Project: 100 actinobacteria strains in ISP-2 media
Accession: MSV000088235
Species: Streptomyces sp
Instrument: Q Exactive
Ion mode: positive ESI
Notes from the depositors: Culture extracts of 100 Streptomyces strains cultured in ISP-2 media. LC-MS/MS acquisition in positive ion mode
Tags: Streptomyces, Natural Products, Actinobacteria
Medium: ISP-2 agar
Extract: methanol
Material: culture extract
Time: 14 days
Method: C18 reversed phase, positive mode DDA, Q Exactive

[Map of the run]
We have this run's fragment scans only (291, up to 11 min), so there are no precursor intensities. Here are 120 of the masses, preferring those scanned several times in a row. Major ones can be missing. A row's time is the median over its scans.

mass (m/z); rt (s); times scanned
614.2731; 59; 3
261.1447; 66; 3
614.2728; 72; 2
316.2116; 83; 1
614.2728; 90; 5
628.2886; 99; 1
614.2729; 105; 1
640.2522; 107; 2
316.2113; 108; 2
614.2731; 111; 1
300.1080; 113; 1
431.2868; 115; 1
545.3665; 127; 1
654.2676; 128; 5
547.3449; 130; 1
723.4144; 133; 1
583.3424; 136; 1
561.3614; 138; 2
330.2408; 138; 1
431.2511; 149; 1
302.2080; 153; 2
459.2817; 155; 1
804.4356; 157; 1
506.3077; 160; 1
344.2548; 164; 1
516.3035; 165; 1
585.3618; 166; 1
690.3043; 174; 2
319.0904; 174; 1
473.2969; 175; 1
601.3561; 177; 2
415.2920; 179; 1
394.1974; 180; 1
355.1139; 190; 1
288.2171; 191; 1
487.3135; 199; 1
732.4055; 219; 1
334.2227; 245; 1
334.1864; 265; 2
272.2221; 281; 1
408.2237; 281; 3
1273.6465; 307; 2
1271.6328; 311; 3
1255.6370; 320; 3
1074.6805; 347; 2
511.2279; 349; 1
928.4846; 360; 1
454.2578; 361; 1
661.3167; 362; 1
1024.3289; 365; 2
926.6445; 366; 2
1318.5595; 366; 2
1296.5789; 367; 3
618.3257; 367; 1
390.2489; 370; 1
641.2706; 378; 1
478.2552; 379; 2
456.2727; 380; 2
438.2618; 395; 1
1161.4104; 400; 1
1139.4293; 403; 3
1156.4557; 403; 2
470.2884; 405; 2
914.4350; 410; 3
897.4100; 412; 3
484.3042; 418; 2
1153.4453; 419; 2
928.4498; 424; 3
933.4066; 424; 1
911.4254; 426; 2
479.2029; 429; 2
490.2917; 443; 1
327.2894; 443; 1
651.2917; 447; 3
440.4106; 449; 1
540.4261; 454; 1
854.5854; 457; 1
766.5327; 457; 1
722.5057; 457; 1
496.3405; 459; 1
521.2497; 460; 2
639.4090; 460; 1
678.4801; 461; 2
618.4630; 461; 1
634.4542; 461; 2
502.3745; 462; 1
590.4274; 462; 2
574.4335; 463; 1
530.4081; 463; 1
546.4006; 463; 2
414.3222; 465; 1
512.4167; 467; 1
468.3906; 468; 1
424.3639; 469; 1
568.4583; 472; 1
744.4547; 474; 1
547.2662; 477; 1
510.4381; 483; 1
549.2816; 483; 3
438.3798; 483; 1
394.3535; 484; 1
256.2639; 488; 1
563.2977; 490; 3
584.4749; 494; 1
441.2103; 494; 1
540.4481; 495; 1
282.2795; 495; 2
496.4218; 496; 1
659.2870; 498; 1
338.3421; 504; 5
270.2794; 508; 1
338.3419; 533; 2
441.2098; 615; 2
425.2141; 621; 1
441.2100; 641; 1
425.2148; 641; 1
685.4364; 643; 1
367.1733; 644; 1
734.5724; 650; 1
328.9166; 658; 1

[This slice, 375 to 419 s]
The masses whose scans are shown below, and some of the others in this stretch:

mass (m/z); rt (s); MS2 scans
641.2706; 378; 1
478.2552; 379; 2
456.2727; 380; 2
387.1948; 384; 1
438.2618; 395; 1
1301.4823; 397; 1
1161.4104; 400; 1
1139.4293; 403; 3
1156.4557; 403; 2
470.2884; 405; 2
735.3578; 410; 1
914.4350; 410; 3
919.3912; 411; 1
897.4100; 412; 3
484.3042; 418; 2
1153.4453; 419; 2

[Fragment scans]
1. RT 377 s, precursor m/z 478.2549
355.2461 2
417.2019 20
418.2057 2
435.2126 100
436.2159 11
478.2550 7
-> A weak lead: LPE 15:0;O, C20H42NO8P, [M+Na]+.
Peak formulas, by exact mass: 478.2550 C20H42NNaO8P+ (precursor) | 435.2126 C18H37NaO8P+ | 417.2019 C18H35NaO7P+

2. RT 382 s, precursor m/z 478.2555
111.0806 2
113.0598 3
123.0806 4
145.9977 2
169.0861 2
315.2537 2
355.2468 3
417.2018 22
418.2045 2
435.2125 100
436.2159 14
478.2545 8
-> A weak lead: LPE 15:0;O, C20H42NO8P, [M+Na]+.
Peak formulas, by exact mass: 478.2545 C20H42NNaO8P+ (precursor) | 435.2125 C18H37NaO8P+ | 417.2018 C18H35NaO7P+

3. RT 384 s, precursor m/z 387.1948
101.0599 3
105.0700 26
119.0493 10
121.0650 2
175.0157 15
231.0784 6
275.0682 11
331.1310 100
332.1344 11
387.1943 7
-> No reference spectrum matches. Formula: undetermined. Neutral losses: C4H8 to 331.1310. Low-mass fragments fit 105.0700 C8H9+.

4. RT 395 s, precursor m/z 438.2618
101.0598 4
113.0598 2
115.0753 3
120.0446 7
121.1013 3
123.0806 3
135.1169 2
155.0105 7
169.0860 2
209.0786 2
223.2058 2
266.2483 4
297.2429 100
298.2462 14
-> [M+H]+ of LPE 15:1, C20H40NO7P (rule-based lipid annotation).
Peak formulas, by exact mass: 297.2429 C18H33O3+ | 266.2483 C17H32NO+ | 155.0105 C3H8O5P+ | 120.0446 C7H6NO+

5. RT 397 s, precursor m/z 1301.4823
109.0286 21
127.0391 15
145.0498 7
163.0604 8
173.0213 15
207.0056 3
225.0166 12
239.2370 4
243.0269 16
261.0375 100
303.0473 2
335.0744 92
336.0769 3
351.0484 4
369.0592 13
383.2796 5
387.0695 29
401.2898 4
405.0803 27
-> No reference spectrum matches. Formula: undetermined. Low-mass fragments fit 127.0391 C6H7O3+, 109.0286 C6H5O2+.

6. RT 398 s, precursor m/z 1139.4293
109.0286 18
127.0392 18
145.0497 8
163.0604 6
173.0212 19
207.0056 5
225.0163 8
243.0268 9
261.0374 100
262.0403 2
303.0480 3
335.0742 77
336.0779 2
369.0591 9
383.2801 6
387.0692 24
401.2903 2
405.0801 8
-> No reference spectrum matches. Formula: undetermined. Low-mass fragments fit 127.0392 C6H7O3+, 109.0286 C6H5O2+.

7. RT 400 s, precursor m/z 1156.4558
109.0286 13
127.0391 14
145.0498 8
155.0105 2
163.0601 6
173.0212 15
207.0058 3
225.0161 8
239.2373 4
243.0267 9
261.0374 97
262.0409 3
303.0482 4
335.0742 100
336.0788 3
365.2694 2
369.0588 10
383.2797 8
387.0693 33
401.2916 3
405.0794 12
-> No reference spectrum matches. Formula: undetermined. Low-mass fragments fit 127.0391 C6H7O3+, 109.0286 C6H5O2+.

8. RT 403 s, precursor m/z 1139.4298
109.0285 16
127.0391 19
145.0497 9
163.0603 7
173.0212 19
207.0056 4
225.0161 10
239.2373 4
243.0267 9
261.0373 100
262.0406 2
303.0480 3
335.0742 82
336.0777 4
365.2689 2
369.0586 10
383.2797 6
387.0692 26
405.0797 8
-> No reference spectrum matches. Formula: undetermined. Low-mass fragments fit 127.0391 C6H7O3+, 109.0285 C6H5O2+.

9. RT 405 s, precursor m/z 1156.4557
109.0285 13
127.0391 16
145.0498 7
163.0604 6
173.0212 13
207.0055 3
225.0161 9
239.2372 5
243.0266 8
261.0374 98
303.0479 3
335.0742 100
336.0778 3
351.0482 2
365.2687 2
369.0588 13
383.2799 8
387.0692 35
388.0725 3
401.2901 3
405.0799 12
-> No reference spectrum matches. Formula: undetermined. Low-mass fragments fit 127.0391 C6H7O3+, 109.0285 C6H5O2+.

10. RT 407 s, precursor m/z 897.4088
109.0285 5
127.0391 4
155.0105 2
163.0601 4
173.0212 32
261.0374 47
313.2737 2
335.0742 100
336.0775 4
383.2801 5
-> Best ion formula, uncertain: C37H70O22P+.
Peak formulas, by exact mass: 383.2801 C22H39O5+ | 335.0742 C9H20O11P+ | 261.0374 C6H14O9P+ | 173.0212 C3H10O6P+ | 127.0391 C6H7O3+ | 109.0285 C6H5O2+
Chance of each structure for C37H69O22P [M+H]+: LPIM2(16:0/0:0), CCCCCCCCCCCCCCCC(=O)OCC(O)COP(=O)(O)OC1C(OC2OC(CO)C(O)C(O)C2O)C(O)C(O)C(O)C1OC1OC(CO)C(O)C(O)C1O, p=0.37 | not listed, p=0.63

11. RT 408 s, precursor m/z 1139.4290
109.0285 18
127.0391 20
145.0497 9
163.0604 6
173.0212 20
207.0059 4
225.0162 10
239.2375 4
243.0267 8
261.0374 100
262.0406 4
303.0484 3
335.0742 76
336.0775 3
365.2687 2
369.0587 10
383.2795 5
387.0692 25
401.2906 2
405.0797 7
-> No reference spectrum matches. Formula: undetermined. Low-mass fragments fit 127.0391 C6H7O3+, 109.0285 C6H5O2+.

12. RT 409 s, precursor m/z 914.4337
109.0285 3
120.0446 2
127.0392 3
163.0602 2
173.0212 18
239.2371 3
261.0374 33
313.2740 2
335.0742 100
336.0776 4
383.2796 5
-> Best ion formula, uncertain: C37H73NO22P+.
Peak formulas, by exact mass: 383.2796 C22H39O5+ | 335.0742 C9H20O11P+ | 261.0374 C6H14O9P+ | 173.0212 C3H10O6P+
Chance of each structure for C37H69O22P [M+NH4]+: LPIM2(16:0/0:0), CCCCCCCCCCCCCCCC(=O)OCC(O)COP(=O)(O)OC1C(OC2OC(CO)C(O)C(O)C2O)C(O)C(O)C(O)C1OC1OC(CO)C(O)C(O)C1O, p=0.19 | not listed, p=0.81

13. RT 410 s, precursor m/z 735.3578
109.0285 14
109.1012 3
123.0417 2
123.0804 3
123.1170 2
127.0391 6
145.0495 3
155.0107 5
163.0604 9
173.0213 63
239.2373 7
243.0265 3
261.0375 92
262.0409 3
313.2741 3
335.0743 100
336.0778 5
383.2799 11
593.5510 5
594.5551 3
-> Tentatively LPIM1(16:0/0:0), CCCCCCCCCCCCCCCC(=O)OCC(O)COP(=O)(O)OC1C(O)C(O)C(O)C(O)C1OC1OC(CO)C(O)C(O)C1O or a related isomer (C31H59O17P, [M+H]+).
Peak formulas, by exact mass: 383.2799 C22H39O5+ | 261.0375 C6H14O9P+ | 239.2373 C16H31O+ | 173.0213 C3H10O6P+ | 163.0604 C6H11O5+ | 155.0107 C3H8O5P+ | 127.0391 C6H7O3+ | 109.0285 C6H5O2+

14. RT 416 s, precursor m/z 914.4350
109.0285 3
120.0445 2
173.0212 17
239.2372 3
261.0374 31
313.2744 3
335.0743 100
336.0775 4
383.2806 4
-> Best ion formula, uncertain: C37H73NO22P+.
Peak formulas, by exact mass: 383.2806 C22H39O5+ | 335.0743 C9H20O11P+ | 261.0374 C6H14O9P+ | 173.0212 C3H10O6P+
Chance of each structure for C37H69O22P [M+NH4]+: LPIM2(16:0/0:0), CCCCCCCCCCCCCCCC(=O)OCC(O)COP(=O)(O)OC1C(OC2OC(CO)C(O)C(O)C2O)C(O)C(O)C(O)C1OC1OC(CO)C(O)C(O)C1O, p=0.19 | not listed, p=0.81

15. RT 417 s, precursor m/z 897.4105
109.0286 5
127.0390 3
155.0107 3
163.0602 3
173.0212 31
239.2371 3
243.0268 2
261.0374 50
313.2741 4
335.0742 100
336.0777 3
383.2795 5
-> Best ion formula, uncertain: C37H70O22P+.
Peak formulas, by exact mass: 383.2795 C22H39O5+ | 335.0742 C9H20O11P+ | 313.2741 C19H37O3+ | 261.0374 C6H14O9P+ | 173.0212 C3H10O6P+ | 109.0286 C6H5O2+
Chance of each structure for C37H69O22P [M+H]+: LPIM2(16:0/0:0), CCCCCCCCCCCCCCCC(=O)OCC(O)COP(=O)(O)OC1C(OC2OC(CO)C(O)C(O)C2O)C(O)C(O)C(O)C1OC1OC(CO)C(O)C(O)C1O, p=0.37 | not listed, p=0.63

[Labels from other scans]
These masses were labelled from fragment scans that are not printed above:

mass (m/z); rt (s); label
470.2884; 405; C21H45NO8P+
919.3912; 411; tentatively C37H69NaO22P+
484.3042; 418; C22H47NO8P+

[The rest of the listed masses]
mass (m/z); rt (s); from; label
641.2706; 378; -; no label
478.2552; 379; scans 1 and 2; tentatively LPE 15:0;O, C20H42NO8P [M+Na]+
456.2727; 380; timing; probably [M+H]+ of the molecule that gives 478.2552 (tentatively LPE 15:0;O)
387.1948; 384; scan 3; no label
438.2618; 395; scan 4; LPE 15:1, C20H40NO7P [M+H]+
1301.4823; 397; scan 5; no label
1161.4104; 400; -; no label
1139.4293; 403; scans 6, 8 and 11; no label
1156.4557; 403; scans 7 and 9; no label
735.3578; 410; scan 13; tentatively LPIM1(16:0/0:0) or an isomer, C31H59O17P [M+H]+
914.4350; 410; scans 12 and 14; tentatively C37H73NO22P+
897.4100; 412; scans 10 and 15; tentatively C37H70O22P+
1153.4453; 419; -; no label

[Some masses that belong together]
- At 379 s, 2 masses probably come from one molecule, tentatively LPE 15:0;O (C20H42NO8P): 478.2552 [M+Na]+ and 456.2727 [M+H]+.